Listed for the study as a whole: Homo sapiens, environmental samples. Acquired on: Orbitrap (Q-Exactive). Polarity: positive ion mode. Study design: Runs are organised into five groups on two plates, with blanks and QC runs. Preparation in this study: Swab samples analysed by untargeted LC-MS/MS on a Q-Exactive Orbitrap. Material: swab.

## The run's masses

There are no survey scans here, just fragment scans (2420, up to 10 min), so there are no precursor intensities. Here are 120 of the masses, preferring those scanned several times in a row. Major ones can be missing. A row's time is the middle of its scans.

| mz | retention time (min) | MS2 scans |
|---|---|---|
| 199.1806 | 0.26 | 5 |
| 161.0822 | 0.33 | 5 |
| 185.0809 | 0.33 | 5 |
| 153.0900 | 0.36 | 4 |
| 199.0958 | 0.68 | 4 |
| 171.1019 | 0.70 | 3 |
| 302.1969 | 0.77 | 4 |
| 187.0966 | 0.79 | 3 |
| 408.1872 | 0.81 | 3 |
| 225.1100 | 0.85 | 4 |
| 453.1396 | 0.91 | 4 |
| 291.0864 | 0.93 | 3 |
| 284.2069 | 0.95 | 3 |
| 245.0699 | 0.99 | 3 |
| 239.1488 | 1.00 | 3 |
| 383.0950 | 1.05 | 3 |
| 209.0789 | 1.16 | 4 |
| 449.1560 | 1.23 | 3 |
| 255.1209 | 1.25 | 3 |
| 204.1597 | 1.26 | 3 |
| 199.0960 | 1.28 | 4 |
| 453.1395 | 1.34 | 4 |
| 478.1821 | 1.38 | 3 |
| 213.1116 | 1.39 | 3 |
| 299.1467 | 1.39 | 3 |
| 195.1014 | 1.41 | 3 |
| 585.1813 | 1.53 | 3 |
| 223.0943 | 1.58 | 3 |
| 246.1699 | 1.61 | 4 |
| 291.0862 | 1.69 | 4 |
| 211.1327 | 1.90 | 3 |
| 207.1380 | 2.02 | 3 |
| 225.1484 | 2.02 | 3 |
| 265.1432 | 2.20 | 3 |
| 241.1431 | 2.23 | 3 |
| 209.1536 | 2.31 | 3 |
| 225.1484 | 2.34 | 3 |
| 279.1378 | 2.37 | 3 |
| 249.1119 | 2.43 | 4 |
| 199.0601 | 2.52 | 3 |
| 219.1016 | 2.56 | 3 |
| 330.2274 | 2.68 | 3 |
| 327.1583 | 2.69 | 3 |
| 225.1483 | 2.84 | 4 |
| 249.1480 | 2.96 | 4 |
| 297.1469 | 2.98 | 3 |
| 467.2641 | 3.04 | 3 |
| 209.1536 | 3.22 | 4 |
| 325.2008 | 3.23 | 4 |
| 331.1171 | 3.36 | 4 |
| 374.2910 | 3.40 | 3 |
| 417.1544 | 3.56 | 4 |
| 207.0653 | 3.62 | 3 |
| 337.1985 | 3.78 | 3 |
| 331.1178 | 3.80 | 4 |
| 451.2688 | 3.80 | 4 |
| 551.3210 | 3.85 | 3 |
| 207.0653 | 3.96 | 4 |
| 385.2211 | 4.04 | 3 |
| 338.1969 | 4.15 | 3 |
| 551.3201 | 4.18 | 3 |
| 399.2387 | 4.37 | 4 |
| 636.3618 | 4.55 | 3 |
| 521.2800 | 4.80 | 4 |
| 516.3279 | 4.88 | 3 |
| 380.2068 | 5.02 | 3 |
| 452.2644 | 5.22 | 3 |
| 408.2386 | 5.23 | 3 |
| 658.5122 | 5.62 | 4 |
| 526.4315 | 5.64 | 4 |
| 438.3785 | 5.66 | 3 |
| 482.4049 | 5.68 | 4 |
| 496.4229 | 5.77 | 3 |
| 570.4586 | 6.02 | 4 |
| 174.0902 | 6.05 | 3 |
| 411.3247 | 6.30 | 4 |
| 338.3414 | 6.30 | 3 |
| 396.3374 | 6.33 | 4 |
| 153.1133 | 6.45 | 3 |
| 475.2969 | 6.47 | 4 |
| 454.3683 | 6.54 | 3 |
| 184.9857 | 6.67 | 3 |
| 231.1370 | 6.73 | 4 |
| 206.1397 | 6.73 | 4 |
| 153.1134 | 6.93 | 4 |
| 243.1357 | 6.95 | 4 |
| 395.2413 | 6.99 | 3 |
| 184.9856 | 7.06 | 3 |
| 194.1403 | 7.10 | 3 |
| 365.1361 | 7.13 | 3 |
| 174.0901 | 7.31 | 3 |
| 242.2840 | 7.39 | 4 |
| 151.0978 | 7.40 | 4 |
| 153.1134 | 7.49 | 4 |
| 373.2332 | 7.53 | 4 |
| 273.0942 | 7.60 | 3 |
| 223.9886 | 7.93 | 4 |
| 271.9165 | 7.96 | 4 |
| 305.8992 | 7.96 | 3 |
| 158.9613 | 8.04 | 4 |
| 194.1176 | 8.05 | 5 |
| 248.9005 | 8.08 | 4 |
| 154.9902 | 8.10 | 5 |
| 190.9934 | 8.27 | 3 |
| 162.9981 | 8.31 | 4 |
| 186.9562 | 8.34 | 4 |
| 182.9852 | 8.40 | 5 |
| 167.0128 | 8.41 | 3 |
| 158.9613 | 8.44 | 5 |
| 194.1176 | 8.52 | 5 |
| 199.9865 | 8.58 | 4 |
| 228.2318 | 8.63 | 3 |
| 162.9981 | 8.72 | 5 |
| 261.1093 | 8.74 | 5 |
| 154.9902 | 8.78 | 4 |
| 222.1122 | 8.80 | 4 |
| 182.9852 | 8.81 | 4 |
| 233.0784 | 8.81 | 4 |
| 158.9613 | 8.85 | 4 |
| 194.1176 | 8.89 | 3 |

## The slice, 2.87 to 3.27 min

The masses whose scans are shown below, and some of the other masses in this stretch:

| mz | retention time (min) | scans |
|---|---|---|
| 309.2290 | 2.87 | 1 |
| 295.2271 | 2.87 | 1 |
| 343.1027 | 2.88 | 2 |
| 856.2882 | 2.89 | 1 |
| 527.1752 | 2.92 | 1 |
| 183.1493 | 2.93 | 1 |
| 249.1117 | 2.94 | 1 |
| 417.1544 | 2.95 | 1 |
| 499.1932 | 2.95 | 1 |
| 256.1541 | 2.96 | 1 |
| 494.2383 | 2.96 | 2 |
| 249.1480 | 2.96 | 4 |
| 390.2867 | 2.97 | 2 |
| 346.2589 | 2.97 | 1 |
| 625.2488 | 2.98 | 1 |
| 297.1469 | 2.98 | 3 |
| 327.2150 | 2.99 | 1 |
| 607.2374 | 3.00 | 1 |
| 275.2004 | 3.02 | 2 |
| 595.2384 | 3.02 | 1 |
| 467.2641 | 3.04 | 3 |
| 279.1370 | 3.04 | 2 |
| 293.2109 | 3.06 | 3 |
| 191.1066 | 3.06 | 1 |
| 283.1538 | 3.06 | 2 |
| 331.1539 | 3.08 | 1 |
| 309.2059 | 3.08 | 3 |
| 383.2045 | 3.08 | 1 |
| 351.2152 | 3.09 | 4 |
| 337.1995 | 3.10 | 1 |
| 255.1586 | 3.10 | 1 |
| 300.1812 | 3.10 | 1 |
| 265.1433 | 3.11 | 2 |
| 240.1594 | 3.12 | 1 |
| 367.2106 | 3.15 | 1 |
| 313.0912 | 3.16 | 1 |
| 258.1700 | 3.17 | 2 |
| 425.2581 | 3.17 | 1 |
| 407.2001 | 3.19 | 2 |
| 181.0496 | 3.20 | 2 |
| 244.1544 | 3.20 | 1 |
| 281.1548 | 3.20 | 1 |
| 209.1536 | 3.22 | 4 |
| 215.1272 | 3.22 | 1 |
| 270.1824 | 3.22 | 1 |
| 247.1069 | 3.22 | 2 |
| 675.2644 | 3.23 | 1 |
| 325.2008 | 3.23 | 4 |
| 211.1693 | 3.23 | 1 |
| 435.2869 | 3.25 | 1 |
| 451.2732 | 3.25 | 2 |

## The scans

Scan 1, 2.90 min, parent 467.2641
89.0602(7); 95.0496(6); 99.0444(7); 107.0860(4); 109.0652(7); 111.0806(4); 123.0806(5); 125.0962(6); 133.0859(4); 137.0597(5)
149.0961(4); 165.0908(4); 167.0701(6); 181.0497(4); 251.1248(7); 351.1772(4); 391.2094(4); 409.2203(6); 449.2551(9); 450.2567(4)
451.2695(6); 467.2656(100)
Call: Precursor ion composition C25H39O8+; no structure assigned.
Peaks: 89.0602 C4H9O2+; 95.0496 C6H7O+; 99.0444 C5H7O2+; 107.0860 C8H11+; 109.0652 C7H9O+; 111.0806 C7H11O+; 137.0597 C8H9O2+; 165.0908 C10H13O2+; 167.0701 C9H11O3+; 181.0497 C9H9O4+; 409.2203 C22H33O7+ loss of C3H6O; 449.2551 C25H37O7+ loss of H2O; 467.2656 precursor

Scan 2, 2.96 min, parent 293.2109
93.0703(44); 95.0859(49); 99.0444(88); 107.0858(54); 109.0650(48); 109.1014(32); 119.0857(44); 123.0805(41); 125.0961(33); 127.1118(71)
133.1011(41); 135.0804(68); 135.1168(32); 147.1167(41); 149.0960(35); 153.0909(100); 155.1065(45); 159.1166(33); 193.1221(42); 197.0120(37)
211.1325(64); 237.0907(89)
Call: Likely formula C18H28O3 ([M+H]+, ion C18H29O3+).
Peaks: 93.0703 C7H9+; 95.0859 C7H11+; 99.0444 C5H7O2+; 107.0858 C8H11+; 109.0650 C7H9O+; 109.1014 C8H13+; 119.0857 C9H11+; 127.1118 C8H15O+; 135.1168 C10H15+; 147.1167 C11H15+; 153.0909 C9H13O2+; 155.1065 C9H15O2+; 159.1166 C12H15+; 193.1221 C12H17O2+; 211.1325 C12H19O3+ loss of C6H10

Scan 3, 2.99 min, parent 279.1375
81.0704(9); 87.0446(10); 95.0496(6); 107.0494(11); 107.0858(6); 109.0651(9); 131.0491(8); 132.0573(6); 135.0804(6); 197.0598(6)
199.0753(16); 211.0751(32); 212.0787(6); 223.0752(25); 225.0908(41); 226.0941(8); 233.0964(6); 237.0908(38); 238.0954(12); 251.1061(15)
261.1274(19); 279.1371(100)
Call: Likely formula C19H18O2 ([M+H]+, ion C19H19O2+).
Possible structures for C19H18O2 [M+H]+ (probability): Oc1ccc2cc1-c1cc(ccc1O)CCC=CC=CC2 (21%); Oc1ccc2cc1Oc1ccc(cc1)CCC=CC=CC2 (8%); not listed (71%)
Peaks: 81.0704 C6H9+; 87.0446 C4H7O2+; 95.0496 C6H7O+; 107.0494 C7H7O+; 107.0858 C8H11+; 109.0651 C7H9O+; 131.0491 C9H7O+; 132.0573 C9H8O+•; 197.0598 C13H9O2+ loss of C6H10; 199.0753 C13H11O2+ loss of C6H8; 211.0751 C14H11O2+ loss of C5H8; 223.0752 C15H11O2+ loss of C4H8; 225.0908 C15H13O2+ loss of C4H6; 233.0964 C17H13O+ loss of C2H6O; 237.0908 C16H13O2+ loss of C3H6; 251.1061 C17H15O2+ loss of C2H4; 261.1274 C19H17O+ loss of H2O; 279.1371 precursor

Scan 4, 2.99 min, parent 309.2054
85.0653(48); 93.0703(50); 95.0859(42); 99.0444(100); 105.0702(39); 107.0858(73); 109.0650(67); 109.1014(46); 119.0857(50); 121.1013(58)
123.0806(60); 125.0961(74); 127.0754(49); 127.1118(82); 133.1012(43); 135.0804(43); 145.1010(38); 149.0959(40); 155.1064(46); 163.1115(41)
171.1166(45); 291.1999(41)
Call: Ion formula C18H29O4+; adduct and structure open.
Peaks: 85.0653 C5H9O+; 93.0703 C7H9+; 95.0859 C7H11+; 99.0444 C5H7O2+; 105.0702 C8H9+; 107.0858 C8H11+; 109.0650 C7H9O+; 109.1014 C8H13+; 119.0857 C9H11+; 127.0754 C7H11O2+; 127.1118 C8H15O+; 145.1010 C11H13+; 155.1064 C9H15O2+; 163.1115 C11H15O+

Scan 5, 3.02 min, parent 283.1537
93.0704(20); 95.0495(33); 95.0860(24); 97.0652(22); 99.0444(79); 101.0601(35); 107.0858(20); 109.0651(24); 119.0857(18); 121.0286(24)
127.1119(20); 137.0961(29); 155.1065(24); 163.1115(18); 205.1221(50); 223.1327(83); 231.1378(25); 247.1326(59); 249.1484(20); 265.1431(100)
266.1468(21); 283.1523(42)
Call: Ion formula C15H23O5+; adduct and structure open.
Peaks: 93.0704 C7H9+; 95.0495 C6H7O+; 95.0860 C7H11+; 97.0652 C6H9O+; 99.0444 C5H7O2+; 101.0601 C5H9O2+; 107.0858 C8H11+; 109.0651 C7H9O+; 119.0857 C9H11+; 121.0286 C7H5O2+; 127.1119 C8H15O+; 137.0961 C9H13O+; 155.1065 C9H15O2+; 163.1115 C11H15O+; 205.1221 C13H17O2+ loss of C2H6O3; 223.1327 C13H19O3+ loss of C2H4O2; 247.1326 C15H19O3+ loss of 2 H2O; 265.1431 C15H21O4+ loss of H2O; 283.1523 precursor

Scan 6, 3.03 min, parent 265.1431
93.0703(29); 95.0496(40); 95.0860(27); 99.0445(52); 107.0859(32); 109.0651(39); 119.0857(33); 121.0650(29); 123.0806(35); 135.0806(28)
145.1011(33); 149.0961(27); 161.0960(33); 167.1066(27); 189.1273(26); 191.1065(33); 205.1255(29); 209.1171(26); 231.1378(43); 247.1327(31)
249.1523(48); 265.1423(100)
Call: Ion formula C15H21O4+; adduct and structure open.
Peaks: 93.0703 C7H9+; 95.0496 C6H7O+; 95.0860 C7H11+; 99.0445 C5H7O2+; 107.0859 C8H11+; 109.0651 C7H9O+; 119.0857 C9H11+; 121.0650 C8H9O+; 145.1011 C11H13+; 161.0960 C11H13O+; 167.1066 C10H15O2+ loss of C5H6O2; 189.1273 C13H17O+ loss of C2H4O3; 191.1065 C12H15O2+ loss of C3H6O2; 209.1171 C12H17O3+ loss of C3H4O; 247.1327 C15H19O3+ loss of H2O; 265.1423 precursor

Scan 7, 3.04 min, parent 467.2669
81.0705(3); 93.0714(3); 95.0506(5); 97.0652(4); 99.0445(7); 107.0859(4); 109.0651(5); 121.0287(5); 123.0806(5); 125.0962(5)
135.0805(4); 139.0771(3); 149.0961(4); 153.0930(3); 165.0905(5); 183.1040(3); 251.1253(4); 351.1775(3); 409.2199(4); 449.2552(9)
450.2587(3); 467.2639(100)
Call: Losses from the precursor: H2O to 449.2552. Small ions: 109.0651 C7H9O+, 107.0859 C8H11+, 99.0445 C5H7O2+, 97.0652 C6H9O+, 81.0705 C6H9+.

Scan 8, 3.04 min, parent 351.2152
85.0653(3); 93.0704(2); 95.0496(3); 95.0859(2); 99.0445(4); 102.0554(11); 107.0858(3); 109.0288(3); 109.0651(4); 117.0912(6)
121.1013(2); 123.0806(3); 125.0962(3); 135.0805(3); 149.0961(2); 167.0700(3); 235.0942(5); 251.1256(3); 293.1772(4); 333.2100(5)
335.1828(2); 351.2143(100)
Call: Likely formula C18H32O5 ([M+Na]+, ion C18H32NaO5+). This scan alone may not settle the call.
Peaks: 85.0653 C5H9O+; 93.0704 C7H9+; 95.0496 C6H7O+; 95.0859 C7H11+; 99.0445 C5H7O2+; 107.0858 C8H11+; 109.0288 C6H5O2+; 109.0651 C7H9O+; 117.0912 C6H13O2+; 167.0700 C9H11O3+; 235.0942 C11H16NaO4+; 251.1256 C12H20NaO4+; 335.1828 C17H28NaO5+ loss of CH4; 351.2143 precursor

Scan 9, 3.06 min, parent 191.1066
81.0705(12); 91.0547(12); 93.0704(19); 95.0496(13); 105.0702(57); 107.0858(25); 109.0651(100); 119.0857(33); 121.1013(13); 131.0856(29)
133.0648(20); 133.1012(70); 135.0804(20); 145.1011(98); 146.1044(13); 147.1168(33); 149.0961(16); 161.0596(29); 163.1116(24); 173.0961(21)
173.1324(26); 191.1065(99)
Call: Ion formula C12H15O2+; adduct and structure open.
Peaks: 81.0705 C6H9+; 91.0547 C7H7+; 93.0704 C7H9+ loss of C5H6O2; 95.0496 C6H7O+ loss of C6H8O; 105.0702 C8H9+ loss of C4H6O2; 107.0858 C8H11+ loss of C4H4O2; 109.0651 C7H9O+ loss of C5H6O; 119.0857 C9H11+ loss of C3H4O2; 131.0856 C10H11+ loss of C2H4O2; 133.0648 C9H9O+ loss of C3H6O; 145.1011 C11H13+ loss of CH2O2; 147.1168 C11H15+ loss of CO2; 161.0596 C10H9O2+ loss of C2H6; 163.1116 C11H15O+ loss of CO; 173.0961 C12H13O+ loss of H2O; 191.1065 precursor

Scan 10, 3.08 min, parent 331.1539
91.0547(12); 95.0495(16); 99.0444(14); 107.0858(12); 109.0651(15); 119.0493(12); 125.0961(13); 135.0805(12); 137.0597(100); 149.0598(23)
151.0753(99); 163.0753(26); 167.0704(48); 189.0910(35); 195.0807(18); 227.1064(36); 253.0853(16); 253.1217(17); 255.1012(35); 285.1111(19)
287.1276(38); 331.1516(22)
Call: Ion formula C19H23O5+; adduct and structure open.
Peaks: 91.0547 C7H7+; 95.0495 C6H7O+; 99.0444 C5H7O2+; 107.0858 C8H11+; 109.0651 C7H9O+; 119.0493 C8H7O+; 137.0597 C8H9O2+; 149.0598 C9H9O2+; 151.0753 C9H11O2+; 163.0753 C10H11O2+; 167.0704 C9H11O3+; 189.0910 C12H13O2+; 195.0807 C14H11O+; 227.1064 C15H15O2+; 253.0853 C16H13O3+; 253.1217 C17H17O2+ loss of C2H6O3; 255.1012 C16H15O3+ loss of C3H8O2; 285.1111 C17H17O4+ loss of C2H6O; 287.1276 C17H19O4+ loss of C2H4O; 331.1516 precursor

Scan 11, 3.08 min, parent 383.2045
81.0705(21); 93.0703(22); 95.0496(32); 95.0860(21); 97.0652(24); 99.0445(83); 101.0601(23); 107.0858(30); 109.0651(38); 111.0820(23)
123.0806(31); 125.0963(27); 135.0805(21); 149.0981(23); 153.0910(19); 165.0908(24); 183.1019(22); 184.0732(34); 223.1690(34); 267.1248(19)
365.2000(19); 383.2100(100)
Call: Formula candidates: C20H31O7+ 0.09. Small ions: 109.0651 C7H9O+, 107.0858 C8H11+, 101.0601 C5H9O2+, 99.0445 C5H7O2+, 97.0652 C6H9O+, 95.0860 C7H11+, 95.0496 C6H7O+, 93.0703 C7H9+, 81.0705 C6H9+.

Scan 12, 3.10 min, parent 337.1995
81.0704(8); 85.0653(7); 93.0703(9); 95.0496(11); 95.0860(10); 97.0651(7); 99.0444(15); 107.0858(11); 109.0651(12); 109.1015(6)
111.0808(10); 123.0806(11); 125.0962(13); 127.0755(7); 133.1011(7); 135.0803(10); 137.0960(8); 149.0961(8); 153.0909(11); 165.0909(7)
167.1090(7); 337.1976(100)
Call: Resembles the [M+H-H2O]+ spectrum of FA 18:3;O2 (m/z 293.2111); the precursor differs by +CO2. That gives C19H29O5+. The formula is firmer than the structure.
Peaks: 81.0704 C6H9+; 85.0653 C5H9O+; 93.0703 C7H9+; 95.0496 C6H7O+; 95.0860 C7H11+; 97.0651 C6H9O+; 99.0444 C5H7O2+; 107.0858 C8H11+; 109.0651 C7H9O+; 109.1015 C8H13+; 111.0808 C7H11O+; 127.0755 C7H11O2+; 137.0960 C9H13O+; 153.0909 C9H13O2+; 165.0909 C10H13O2+; 337.1976 precursor

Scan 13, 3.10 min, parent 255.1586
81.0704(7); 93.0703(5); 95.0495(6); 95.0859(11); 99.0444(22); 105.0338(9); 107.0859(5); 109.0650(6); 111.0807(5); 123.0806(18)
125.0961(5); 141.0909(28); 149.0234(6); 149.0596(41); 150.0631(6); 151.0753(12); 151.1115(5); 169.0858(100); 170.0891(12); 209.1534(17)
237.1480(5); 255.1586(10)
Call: Ion formula C14H23O4+; adduct and structure open.
Peaks: 81.0704 C6H9+; 93.0703 C7H9+; 95.0495 C6H7O+; 95.0859 C7H11+; 99.0444 C5H7O2+; 105.0338 C7H5O+; 107.0859 C8H11+; 109.0650 C7H9O+; 111.0807 C7H11O+; 141.0909 C8H13O2+; 151.0753 C9H11O2+; 151.1115 C10H15O+; 169.0858 C9H13O3+ loss of C5H10O; 209.1534 C13H21O2+ loss of CH2O2; 237.1480 C14H21O3+ loss of H2O; 255.1586 precursor

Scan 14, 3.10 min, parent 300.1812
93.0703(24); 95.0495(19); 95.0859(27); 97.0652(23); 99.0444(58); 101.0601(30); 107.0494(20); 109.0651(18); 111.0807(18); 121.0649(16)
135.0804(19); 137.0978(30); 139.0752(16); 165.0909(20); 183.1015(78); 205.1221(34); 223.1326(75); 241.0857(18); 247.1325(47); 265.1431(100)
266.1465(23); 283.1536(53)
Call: Likely formula C15H22O5 ([M+NH4]+, ion C15H26NO5+).
Peaks: 93.0703 C7H9+; 95.0495 C6H7O+; 95.0859 C7H11+; 97.0652 C6H9O+; 99.0444 C5H7O2+; 101.0601 C5H9O2+; 107.0494 C7H7O+; 109.0651 C7H9O+; 111.0807 C7H11O+; 121.0649 C8H9O+; 139.0752 C8H11O2+; 165.0909 C10H13O2+; 183.1015 C10H15O3+; 205.1221 C13H17O2+; 223.1326 C13H19O3+ loss of C2H7NO2; 247.1325 C15H19O3+ loss of 2 H2O + NH3; 265.1431 C15H21O4+ loss of H2O + NH3; 283.1536 C15H23O5+ loss of NH3

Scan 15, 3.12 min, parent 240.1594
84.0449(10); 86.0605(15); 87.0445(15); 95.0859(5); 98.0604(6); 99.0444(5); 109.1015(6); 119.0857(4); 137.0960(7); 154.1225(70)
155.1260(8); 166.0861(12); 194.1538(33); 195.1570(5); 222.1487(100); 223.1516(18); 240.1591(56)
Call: Ion formula C13H22NO3+; adduct and structure open.
Peaks: 84.0449 C4H6NO+; 86.0605 C4H8NO+; 87.0445 C4H7O2+; 95.0859 C7H11+; 98.0604 C5H8NO+; 99.0444 C5H7O2+; 109.1015 C8H13+; 119.0857 C9H11+; 137.0960 C9H13O+; 154.1225 C9H16NO+ loss of C4H6O2; 166.0861 C9H12NO2+ loss of C4H10O; 194.1538 C12H20NO+ loss of CH2O2; 222.1487 C13H20NO2+ loss of H2O; 240.1591 precursor

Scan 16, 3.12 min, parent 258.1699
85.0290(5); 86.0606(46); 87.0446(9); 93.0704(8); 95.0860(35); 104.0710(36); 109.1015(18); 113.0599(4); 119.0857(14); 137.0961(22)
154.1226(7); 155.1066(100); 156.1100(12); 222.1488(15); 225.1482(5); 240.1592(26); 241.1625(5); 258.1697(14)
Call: Likely formula C13H23NO4 ([M+H]+, ion C13H24NO4+).
Peaks: 85.0290 C4H5O2+; 86.0606 C4H8NO+; 87.0446 C4H7O2+; 93.0704 C7H9+; 95.0860 C7H11+; 104.0710 C4H10NO2+; 109.1015 C8H13+; 113.0599 C6H9O2+; 119.0857 C9H11+; 137.0961 C9H13O+; 154.1226 C9H16NO+; 155.1066 C9H15O2+; 222.1488 C13H20NO2+ loss of 2 H2O; 240.1592 C13H22NO3+ loss of H2O; 258.1697 precursor

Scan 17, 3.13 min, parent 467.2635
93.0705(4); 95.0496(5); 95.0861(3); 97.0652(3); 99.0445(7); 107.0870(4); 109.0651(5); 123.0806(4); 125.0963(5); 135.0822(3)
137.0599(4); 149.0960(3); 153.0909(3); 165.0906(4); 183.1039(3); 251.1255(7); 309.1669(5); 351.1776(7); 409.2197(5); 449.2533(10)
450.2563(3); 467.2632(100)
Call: Best ion formula, uncertain: C23H40NaO8+. This scan alone may not settle the call.
Peaks: 93.0705 C7H9+; 95.0496 C6H7O+; 95.0861 C7H11+; 97.0652 C6H9O+; 99.0445 C5H7O2+; 109.0651 C7H9O+; 137.0599 C8H9O2+; 153.0909 C9H13O2+; 165.0906 C10H13O2+; 251.1255 C12H20NaO4+; 309.1669 C15H26NaO5+; 351.1776 C17H28NaO6+; 409.2197 C20H34NaO7+ loss of C3H6O; 449.2533 C23H38NaO7+ loss of H2O; 467.2632 precursor

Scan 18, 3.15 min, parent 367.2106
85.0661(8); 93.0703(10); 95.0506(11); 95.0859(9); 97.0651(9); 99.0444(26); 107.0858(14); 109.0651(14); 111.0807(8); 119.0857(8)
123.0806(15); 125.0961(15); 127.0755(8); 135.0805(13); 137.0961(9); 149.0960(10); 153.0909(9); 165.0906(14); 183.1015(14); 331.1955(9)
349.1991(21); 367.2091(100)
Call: Losses from the precursor: H2O to 349.1991. Small ions: 137.0961 C9H13O+, 127.0755 C7H11O2+, 119.0857 C9H11+, 111.0807 C7H11O+, 109.0651 C7H9O+, 107.0858 C8H11+, 99.0444 C5H7O2+, 97.0651 C6H9O+, 95.0859 C7H11+, 93.0703 C7H9+.

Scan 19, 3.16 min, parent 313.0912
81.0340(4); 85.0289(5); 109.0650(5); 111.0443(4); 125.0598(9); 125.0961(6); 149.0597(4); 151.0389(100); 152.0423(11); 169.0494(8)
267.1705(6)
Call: Ion formula C14H17O8+; adduct and structure open.
Peaks: 81.0340 C5H5O+; 85.0289 C4H5O2+; 109.0650 C7H9O+; 111.0443 C6H7O2+; 125.0598 C7H9O2+; 149.0597 C9H9O2+; 151.0389 C8H7O3+; 169.0494 C8H9O4+

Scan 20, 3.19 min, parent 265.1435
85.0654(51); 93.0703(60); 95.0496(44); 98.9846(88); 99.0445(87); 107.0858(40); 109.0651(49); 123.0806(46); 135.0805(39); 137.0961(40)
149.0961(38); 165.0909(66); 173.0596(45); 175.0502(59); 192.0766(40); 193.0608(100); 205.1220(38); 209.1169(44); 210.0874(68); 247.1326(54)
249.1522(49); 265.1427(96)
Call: Comes out with scan 14, and together they fit one molecule, C15H22O5, as [M+NH4]+ there and [M+H-H2O]+ here. The ion is then C15H21O4+.
Peaks: 85.0654 C5H9O+; 93.0703 C7H9+; 95.0496 C6H7O+; 99.0445 C5H7O2+; 107.0858 C8H11+; 109.0651 C7H9O+; 137.0961 C9H13O+; 165.0909 C10H13O2+; 205.1220 C13H17O2+ loss of C2H4O2; 209.1169 C12H17O3+ loss of C3H4O; 247.1326 C15H19O3+ loss of H2O; 265.1427 precursor

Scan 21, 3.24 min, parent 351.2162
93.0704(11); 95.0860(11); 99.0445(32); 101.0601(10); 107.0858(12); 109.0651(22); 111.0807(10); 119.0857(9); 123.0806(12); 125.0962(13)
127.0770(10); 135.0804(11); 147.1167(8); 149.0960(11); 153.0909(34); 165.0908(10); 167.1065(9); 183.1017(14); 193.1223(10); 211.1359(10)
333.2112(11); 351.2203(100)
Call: Formula candidates: C20H31O5+ 0.69. Under C20H31O5+: assigned ions: 193.1223 C12H17O2+, 183.1017 C10H15O3+, 167.1065 C10H15O2+, 165.0908 C10H13O2+, 153.0909 C9H13O2+, 147.1167 C11H15+, 119.0857 C9H11+, 111.0807 C7H11O+, 109.0651 C7H9O+, 107.0858 C8H11+, 101.0601 C5H9O2+, 99.0445 C5H7O2+, 95.0860 C7H11+, 93.0704 C7H9+.

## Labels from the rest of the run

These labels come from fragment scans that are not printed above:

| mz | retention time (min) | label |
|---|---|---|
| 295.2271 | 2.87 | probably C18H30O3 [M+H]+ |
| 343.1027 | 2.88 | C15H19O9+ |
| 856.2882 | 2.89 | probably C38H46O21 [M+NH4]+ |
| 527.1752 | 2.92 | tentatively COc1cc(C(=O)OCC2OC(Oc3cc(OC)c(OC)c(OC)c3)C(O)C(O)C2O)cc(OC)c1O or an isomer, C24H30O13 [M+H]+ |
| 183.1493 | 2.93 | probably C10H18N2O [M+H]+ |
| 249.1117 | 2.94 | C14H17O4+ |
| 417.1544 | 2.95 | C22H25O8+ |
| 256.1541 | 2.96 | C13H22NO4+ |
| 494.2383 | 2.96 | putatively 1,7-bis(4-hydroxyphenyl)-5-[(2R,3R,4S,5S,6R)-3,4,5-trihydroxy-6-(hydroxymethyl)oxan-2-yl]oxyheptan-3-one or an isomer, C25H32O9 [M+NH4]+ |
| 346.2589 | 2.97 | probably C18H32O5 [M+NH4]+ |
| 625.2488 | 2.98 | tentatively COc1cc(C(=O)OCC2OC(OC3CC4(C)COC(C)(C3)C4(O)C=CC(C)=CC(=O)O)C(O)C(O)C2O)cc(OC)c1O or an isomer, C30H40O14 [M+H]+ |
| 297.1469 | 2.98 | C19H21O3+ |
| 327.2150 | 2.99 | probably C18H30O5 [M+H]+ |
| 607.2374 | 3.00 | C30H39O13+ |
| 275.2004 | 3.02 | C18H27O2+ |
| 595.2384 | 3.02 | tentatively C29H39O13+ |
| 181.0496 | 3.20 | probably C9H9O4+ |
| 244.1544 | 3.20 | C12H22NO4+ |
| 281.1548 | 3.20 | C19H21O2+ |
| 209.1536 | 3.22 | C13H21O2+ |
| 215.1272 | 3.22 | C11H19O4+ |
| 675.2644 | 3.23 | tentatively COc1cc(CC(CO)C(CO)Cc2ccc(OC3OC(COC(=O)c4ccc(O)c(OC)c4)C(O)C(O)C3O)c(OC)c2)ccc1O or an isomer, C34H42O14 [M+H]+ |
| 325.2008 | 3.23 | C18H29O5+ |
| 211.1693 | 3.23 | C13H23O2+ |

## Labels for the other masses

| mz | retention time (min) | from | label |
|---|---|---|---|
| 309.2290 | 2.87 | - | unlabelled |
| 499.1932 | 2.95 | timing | probably [M+Na]+ of the molecule that gives 494.2383 (C25H32O9) |
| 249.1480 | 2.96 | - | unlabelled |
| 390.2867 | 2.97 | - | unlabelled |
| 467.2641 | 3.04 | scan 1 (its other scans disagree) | C25H39O8+ |
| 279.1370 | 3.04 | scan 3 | probably C19H18O2 [M+H]+ |
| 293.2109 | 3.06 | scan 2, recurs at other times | probably C18H28O3 [M+H]+ (perhaps background, or a peak's tail) |
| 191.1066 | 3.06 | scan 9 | C12H15O2+ |
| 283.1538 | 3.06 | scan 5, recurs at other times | C15H23O5+ (perhaps background, or a peak's tail) |
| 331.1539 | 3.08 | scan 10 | C19H23O5+ |
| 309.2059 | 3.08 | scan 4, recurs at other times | C18H29O4+ (perhaps background, or a peak's tail) |
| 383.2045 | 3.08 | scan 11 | unlabelled |
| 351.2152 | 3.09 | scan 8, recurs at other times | probably C18H32O5 [M+Na]+ (perhaps background, or a peak's tail) |
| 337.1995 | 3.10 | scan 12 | C19H29O5+ |
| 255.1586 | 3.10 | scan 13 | C14H23O4+ |
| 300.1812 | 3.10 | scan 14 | probably C15H22O5 [M+NH4]+ |
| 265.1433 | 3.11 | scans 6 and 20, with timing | probably [M+H-H2O]+ of the molecule that gives 300.1812 (C15H22O5) |
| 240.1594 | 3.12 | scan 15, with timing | probably [M+H-H2O]+ of the molecule that gives 258.1700 (C13H23NO4) |
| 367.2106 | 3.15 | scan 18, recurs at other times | unlabelled (perhaps background, or a peak's tail) |
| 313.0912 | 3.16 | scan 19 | C14H17O8+ |
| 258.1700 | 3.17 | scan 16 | probably C13H23NO4 [M+H]+ |
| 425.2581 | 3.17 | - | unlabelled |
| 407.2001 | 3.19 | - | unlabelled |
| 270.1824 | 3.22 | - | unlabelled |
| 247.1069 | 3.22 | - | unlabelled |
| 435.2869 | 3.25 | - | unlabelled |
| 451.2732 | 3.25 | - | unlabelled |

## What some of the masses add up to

- At 2.96 min, 2 masses probably come from one molecule, putatively 1,7-bis(4-hydroxyphenyl)-5-[(2R,3R,4S,5S,6R)-3,4,5-trihydroxy-6-(hydroxymethyl)oxan-2-yl]oxyheptan-3-one or an isomer (C25H32O9): 494.2383 [M+NH4]+ and 499.1932 [M+Na]+.
- At 3.10 min, 2 masses probably come from one molecule, C15H22O5: 300.1812 [M+NH4]+ and 265.1433 [M+H-H2O]+.
- At 3.17 min, 2 masses probably come from one molecule, C13H23NO4: 258.1700 [M+H]+ and 240.1594 [M+H-H2O]+.